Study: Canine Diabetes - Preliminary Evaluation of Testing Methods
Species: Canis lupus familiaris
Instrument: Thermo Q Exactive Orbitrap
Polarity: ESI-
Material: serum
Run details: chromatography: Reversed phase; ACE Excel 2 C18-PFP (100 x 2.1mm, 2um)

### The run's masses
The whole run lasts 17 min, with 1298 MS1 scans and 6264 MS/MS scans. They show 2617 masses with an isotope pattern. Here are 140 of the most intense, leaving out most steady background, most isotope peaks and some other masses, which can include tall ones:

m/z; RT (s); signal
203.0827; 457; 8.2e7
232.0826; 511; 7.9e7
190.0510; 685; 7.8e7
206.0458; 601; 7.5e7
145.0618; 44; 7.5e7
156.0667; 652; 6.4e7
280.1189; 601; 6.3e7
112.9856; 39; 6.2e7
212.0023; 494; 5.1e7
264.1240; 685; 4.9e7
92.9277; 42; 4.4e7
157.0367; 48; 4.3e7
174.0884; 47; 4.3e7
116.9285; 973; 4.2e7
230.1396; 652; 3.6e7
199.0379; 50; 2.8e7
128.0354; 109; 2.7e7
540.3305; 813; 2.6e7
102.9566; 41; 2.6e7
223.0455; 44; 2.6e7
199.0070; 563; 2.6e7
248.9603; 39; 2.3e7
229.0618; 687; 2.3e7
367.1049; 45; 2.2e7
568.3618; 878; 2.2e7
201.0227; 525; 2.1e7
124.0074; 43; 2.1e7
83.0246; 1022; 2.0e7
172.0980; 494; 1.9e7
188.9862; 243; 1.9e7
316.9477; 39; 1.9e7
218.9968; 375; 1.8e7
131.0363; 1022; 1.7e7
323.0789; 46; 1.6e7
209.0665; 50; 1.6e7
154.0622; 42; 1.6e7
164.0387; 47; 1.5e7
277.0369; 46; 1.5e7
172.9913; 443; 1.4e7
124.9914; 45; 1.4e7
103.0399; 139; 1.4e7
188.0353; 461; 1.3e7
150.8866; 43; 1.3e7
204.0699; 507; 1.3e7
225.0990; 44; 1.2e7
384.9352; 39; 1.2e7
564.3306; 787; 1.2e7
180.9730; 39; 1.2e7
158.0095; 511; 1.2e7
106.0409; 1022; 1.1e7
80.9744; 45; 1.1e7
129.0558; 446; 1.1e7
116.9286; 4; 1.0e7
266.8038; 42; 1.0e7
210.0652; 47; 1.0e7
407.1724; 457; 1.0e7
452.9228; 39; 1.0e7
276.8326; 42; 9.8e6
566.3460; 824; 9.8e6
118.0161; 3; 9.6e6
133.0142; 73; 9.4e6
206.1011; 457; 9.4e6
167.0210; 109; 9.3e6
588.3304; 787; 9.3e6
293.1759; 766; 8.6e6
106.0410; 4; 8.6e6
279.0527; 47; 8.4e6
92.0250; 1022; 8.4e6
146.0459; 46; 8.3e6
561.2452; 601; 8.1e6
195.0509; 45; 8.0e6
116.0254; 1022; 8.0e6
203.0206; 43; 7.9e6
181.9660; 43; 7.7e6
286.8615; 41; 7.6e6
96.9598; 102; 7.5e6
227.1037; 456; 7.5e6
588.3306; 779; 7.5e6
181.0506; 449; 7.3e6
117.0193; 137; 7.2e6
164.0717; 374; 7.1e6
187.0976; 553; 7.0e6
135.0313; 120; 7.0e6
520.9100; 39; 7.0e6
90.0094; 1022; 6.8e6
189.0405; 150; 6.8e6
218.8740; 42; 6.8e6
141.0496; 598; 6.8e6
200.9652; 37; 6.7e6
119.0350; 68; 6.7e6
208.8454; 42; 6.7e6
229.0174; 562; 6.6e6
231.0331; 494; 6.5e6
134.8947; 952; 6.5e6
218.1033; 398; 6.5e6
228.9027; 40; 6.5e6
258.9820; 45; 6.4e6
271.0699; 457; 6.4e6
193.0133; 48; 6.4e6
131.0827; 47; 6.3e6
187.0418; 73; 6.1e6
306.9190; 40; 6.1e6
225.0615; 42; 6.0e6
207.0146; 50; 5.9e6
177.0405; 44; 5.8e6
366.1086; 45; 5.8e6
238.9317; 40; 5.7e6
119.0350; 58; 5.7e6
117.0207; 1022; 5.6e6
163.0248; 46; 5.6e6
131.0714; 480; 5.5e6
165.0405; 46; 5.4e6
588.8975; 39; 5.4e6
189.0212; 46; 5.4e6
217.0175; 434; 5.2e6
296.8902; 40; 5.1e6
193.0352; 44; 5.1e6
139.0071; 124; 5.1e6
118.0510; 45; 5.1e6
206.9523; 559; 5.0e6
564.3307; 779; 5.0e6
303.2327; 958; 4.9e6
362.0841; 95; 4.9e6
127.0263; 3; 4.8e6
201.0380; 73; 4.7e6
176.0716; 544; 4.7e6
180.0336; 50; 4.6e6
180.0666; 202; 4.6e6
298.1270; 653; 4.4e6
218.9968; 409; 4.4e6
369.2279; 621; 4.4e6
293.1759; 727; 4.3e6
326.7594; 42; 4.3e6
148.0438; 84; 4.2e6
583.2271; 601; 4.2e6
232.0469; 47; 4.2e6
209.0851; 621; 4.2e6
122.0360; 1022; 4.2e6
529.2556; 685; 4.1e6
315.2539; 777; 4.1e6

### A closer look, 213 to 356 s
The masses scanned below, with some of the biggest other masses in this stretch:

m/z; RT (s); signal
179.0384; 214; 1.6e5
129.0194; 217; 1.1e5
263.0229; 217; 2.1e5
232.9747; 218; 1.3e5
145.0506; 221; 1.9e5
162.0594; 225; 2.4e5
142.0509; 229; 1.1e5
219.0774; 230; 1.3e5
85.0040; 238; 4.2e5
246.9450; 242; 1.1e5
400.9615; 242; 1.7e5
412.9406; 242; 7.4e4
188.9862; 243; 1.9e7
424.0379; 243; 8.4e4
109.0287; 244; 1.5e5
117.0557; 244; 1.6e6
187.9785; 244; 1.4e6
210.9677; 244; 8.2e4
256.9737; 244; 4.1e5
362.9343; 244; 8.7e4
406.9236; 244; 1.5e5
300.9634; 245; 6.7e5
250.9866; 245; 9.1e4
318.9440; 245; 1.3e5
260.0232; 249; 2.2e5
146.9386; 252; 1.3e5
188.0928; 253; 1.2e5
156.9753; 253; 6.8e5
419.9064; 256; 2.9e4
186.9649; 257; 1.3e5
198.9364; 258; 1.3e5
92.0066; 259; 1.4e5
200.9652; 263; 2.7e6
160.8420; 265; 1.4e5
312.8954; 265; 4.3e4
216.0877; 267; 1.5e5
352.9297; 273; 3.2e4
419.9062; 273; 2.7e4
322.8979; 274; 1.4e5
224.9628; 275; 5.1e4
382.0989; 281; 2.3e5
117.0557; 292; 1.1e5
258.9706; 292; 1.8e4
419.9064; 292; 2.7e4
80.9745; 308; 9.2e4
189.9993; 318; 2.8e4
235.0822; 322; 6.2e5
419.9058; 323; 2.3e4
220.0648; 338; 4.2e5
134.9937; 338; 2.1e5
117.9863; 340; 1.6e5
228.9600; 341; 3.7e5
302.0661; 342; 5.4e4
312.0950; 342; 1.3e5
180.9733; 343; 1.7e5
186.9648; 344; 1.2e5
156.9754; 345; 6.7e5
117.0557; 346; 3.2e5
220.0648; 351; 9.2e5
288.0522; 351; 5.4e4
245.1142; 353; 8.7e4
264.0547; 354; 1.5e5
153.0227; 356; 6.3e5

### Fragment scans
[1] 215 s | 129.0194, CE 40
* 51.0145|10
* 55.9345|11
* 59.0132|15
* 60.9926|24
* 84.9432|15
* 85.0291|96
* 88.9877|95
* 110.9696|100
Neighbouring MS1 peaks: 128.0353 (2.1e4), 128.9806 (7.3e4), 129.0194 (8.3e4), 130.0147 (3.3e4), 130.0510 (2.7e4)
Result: Assigned product ions: 88.9877 C2HO4-, 85.0291 C4H5O2-, 60.9926 CHO3-. Ion C5H5O4-, likely [M-H]- of C5H6O4; structure open. (p = 0.92) The spectrum may be mixed.

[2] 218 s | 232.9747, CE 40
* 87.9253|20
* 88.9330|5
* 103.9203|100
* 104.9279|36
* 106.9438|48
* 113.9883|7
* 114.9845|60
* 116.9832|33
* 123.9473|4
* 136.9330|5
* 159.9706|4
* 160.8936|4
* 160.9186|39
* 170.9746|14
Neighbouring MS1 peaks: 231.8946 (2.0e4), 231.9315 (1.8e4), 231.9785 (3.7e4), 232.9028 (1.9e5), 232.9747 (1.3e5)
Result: Reads as inorganic or metal-containing ion. (p = 0.80) The spectrum may be mixed.

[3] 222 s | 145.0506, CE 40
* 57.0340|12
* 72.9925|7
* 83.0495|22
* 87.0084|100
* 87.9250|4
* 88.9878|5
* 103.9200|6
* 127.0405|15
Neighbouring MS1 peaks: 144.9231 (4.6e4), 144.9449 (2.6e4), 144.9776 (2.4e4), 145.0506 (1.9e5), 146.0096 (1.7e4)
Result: Peaks explained: 127.0405 C6H7O3-, 88.9878 C2HO4-, 87.0084 C3H3O3-, 83.0495 C5H7O-, 72.9925 C2HO3-, 57.0340 C3H5O-. Composition C6H9O4-; not identified further. (p = 1.00)

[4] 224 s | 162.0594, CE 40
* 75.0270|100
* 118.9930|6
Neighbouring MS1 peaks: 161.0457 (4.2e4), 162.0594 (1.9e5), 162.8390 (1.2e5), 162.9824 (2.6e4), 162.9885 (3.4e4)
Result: Ion C6H12NO2S-, likely [M-H]- of C6H13NO2S; structure open. (p = 0.90)

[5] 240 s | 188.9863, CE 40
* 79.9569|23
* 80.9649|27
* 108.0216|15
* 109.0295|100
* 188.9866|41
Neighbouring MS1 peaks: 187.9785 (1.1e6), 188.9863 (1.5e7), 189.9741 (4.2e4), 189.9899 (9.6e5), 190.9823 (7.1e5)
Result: Fragments: 109.0295 C6H5O2-, 80.9649 HO3S-. Composition C6H5O5S-; not identified further. (p = 1.00)

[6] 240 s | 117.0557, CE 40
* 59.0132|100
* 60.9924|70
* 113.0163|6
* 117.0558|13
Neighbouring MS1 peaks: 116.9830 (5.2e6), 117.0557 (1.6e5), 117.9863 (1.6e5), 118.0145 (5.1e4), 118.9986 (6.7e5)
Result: Fragment formulas: 60.9924 CHO3-, 59.0132 C2H3O2-. Composition C5H9O3-; not identified further. (p = 1.00)

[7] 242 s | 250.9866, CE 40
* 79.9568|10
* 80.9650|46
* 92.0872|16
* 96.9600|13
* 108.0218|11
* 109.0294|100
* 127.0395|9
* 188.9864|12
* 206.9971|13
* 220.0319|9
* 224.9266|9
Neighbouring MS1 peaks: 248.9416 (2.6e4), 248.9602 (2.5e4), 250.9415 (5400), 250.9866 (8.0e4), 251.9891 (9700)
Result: Fragments: 109.0294 C6H5O2-, 96.9600 HO4S-, 80.9650 HO3S-. Composition C7H7O8S-; not identified further. (p = 0.95)

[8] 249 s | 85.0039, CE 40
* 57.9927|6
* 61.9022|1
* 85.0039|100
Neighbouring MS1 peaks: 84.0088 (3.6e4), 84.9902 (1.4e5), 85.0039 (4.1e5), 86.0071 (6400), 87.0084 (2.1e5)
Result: Ion C2HN2O2-, likely [M-H]- of C2H2N2O2; structure open. (p = 0.91)

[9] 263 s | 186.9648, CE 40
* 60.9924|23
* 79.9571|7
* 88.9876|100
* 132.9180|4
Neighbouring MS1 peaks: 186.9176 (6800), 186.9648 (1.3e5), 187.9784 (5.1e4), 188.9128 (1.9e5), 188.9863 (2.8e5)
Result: Reads as inorganic or metal-containing ion. This scan alone may not settle the call. (p = 0.78)

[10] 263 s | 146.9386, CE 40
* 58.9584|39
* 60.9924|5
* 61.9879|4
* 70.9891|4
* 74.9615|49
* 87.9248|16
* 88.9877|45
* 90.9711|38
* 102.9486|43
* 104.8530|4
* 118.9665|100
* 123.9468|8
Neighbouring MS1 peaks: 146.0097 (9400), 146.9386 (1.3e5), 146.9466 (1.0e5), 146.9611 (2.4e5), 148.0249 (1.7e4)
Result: Reads as inorganic or metal-containing ion. (p = 0.80) The spectrum may be mixed.

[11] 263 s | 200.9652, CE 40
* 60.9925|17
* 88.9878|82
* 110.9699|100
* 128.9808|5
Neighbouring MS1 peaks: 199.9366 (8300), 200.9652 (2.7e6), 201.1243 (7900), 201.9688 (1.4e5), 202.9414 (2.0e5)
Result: Reads as inorganic or metal-containing ion. (p = 0.80)

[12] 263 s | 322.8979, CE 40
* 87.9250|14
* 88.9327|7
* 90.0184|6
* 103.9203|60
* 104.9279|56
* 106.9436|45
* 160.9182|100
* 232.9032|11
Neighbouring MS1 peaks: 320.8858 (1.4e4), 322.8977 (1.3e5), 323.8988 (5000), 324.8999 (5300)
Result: Reads as inorganic or metal-containing ion. (p = 0.80)

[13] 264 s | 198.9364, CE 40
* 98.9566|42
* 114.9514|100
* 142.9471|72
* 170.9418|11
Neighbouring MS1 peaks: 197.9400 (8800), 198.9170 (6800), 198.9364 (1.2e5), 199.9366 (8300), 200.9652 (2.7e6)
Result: Reads as inorganic or metal-containing ion. This scan alone may not settle the call. (p = 0.78)

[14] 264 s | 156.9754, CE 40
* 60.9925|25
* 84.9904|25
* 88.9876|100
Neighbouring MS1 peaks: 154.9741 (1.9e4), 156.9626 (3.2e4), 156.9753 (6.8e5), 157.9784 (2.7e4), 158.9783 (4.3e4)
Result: Likely magnesium adduct ion: MgC5H2O3Na-. (p = 0.51)

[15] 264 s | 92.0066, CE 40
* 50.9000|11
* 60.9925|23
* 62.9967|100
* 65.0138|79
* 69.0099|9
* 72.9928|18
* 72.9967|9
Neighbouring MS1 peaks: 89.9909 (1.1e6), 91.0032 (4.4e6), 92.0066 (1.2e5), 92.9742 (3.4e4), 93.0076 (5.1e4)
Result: No confident match or formula.

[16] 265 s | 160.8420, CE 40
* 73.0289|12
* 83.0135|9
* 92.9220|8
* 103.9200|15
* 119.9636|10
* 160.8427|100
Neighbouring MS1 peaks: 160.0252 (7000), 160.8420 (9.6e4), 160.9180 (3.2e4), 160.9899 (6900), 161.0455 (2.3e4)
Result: Reads as inorganic or metal-containing ion. This scan alone may not settle the call. (p = 0.78)

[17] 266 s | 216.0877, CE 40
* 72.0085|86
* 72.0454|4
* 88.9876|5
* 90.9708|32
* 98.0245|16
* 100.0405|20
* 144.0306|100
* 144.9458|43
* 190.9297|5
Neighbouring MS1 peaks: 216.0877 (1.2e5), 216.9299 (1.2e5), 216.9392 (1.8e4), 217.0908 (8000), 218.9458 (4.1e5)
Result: Fragments: 144.0306 C5H6NO4-, 100.0405 C4H6NO2-, 72.0085 C2H2NO2-. Ion C9H14NO5-, likely [M-H]- of C9H15NO5; structure open. (p = 0.94)

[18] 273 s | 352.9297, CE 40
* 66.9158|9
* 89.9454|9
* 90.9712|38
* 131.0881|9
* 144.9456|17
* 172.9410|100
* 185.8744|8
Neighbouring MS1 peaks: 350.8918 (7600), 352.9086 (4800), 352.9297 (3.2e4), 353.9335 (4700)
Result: Reads as inorganic or metal-containing ion. (p = 0.80)

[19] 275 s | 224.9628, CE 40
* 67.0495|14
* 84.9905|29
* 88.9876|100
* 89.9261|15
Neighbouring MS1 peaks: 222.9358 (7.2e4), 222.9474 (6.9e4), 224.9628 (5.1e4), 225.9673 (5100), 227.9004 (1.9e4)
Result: Reads as inorganic or metal-containing ion. (p = 0.65)

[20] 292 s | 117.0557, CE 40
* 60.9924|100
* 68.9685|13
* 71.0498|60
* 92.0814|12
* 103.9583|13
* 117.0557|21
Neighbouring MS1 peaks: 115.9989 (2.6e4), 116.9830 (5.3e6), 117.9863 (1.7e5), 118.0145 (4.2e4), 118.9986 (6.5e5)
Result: Assigned ions: 71.0498 C4H7O-, 60.9924 CHO3-. Composition C5H9O3-; not identified further. (p = 1.00)

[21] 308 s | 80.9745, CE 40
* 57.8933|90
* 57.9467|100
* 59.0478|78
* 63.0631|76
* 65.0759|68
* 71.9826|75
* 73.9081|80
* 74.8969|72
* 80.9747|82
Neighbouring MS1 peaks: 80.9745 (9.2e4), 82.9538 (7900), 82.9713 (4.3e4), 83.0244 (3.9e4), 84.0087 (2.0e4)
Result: Reads as inorganic or metal-containing ion. (p = 0.65)

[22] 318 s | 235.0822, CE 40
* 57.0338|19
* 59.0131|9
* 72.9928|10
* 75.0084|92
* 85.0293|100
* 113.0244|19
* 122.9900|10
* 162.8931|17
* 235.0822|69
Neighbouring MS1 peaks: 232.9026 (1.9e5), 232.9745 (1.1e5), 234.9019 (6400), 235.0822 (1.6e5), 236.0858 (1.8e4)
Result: Peaks explained: 113.0244 C5H5O3-, 85.0293 C4H5O2-, 75.0084 C2H3O3-. Ion C9H15O7-, likely [M-H]- of C9H16O7; structure open. (p = 0.99) Likely class: Organooxygen compounds.

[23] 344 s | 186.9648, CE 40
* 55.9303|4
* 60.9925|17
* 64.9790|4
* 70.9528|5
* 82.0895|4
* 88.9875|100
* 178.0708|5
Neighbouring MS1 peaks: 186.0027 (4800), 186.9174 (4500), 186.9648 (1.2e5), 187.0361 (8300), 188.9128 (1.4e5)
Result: Reads as inorganic or metal-containing ion. (p = 0.65)

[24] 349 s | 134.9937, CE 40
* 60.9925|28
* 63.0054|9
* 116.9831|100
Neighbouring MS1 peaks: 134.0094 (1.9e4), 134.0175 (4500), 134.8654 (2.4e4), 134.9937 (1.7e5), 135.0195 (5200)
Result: Fragments: 116.9831 C3HO5-, 60.9925 CHO3-. Best ion formula, uncertain: C3H3O6-. (p = 0.51)

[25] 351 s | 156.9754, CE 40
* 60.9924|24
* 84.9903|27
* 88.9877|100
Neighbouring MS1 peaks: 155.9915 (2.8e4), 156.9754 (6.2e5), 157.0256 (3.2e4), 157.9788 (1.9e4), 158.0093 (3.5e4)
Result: Likely magnesium adduct ion: MgC5H2O3Na-. (p = 0.51)

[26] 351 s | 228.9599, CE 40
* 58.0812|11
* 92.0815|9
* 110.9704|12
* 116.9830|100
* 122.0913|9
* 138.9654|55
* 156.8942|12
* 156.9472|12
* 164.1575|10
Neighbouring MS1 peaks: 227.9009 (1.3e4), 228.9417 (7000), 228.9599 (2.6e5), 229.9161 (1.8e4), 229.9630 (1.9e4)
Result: Reads as inorganic or metal-containing ion. (p = 0.80)

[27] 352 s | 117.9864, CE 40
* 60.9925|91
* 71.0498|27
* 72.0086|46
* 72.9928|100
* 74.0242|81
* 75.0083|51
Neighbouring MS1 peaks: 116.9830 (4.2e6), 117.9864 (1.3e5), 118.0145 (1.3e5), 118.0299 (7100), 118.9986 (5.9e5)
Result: Best ion formula, uncertain: C3HO5-. The selected precursor is its M+1 isotope peak. The spectrum may be mixed.

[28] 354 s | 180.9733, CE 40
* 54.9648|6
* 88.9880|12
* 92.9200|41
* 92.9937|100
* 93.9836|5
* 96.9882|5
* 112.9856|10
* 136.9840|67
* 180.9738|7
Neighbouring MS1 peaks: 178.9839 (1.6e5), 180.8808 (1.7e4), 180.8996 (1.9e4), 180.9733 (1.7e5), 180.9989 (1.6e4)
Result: Reads as inorganic or metal-containing ion. (p = 0.80)

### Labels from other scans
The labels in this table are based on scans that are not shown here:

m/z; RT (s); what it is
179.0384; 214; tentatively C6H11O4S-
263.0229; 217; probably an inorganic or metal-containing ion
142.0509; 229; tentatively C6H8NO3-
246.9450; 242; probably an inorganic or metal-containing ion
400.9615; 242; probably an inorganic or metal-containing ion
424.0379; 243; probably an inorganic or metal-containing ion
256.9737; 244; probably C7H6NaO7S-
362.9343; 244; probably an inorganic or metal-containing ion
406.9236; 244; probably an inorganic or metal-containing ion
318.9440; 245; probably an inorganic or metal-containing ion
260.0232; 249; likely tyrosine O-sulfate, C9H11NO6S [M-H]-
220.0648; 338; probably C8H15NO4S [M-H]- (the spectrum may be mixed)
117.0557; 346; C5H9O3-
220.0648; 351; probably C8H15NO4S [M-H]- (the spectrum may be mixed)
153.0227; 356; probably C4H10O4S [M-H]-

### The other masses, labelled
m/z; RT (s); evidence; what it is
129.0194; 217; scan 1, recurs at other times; probably C5H6O4 [M-H]- (the spectrum may be mixed) (perhaps background, or a peak's tail)
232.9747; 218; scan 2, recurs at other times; probably an inorganic or metal-containing ion (perhaps background, or a peak's tail)
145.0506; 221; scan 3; C6H9O4-
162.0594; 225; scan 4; probably C6H13NO2S [M-H]-
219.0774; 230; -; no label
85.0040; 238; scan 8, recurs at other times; probably C2H2N2O2 [M-H]- (perhaps background, or a peak's tail)
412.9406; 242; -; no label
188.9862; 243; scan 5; C6H5O5S-
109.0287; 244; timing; probably an in-source fragment of the molecule that gives 250.9866 (C7H7O8S-)
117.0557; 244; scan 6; C5H9O3-
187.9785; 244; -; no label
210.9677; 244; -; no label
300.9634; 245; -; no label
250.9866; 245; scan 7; C7H7O8S-
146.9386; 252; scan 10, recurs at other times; probably an inorganic or metal-containing ion (perhaps background, or a peak's tail)
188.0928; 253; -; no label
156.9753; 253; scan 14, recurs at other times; probably a magnesium adduct ion (perhaps background, or a peak's tail)
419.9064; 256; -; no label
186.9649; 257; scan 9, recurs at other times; probably an inorganic or metal-containing ion (perhaps background, or a peak's tail)
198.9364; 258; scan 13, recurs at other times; probably an inorganic or metal-containing ion (perhaps background, or a peak's tail)
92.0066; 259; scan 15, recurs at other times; no label (perhaps background, or a peak's tail)
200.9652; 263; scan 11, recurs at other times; probably an inorganic or metal-containing ion (perhaps background, or a peak's tail)
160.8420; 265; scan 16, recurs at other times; probably an inorganic or metal-containing ion (perhaps background, or a peak's tail)
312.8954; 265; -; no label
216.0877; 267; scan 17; probably C9H15NO5 [M-H]-
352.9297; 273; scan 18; probably an inorganic or metal-containing ion
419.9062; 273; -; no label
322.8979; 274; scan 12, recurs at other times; probably an inorganic or metal-containing ion (perhaps background, or a peak's tail)
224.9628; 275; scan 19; probably an inorganic or metal-containing ion
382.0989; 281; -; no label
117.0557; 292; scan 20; C5H9O3-
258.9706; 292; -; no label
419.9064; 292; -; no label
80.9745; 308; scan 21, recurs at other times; probably an inorganic or metal-containing ion (perhaps background, or a peak's tail)
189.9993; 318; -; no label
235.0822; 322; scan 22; probably C9H16O7 [M-H]-
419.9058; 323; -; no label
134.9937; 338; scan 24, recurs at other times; tentatively C3H3O6- (perhaps background, or a peak's tail)
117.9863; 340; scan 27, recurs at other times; perhaps an isotope peak of C3HO5- (perhaps background, or a peak's tail)
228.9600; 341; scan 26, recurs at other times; probably an inorganic or metal-containing ion (perhaps background, or a peak's tail)
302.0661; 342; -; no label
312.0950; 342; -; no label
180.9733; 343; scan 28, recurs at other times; probably an inorganic or metal-containing ion (perhaps background, or a peak's tail)
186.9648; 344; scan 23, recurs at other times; probably an inorganic or metal-containing ion (perhaps background, or a peak's tail)
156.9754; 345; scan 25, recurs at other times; probably a magnesium adduct ion (perhaps background, or a peak's tail)
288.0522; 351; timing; probably [M-H+HCOONa]- of the molecule that gives 220.0648 (C8H15NO4S)
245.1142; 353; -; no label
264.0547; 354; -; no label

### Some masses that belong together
- At 351 s, 2 masses probably come from one molecule, C8H15NO4S: 220.0648 [M-H]- and 288.0522 [M-H+HCOONa]-.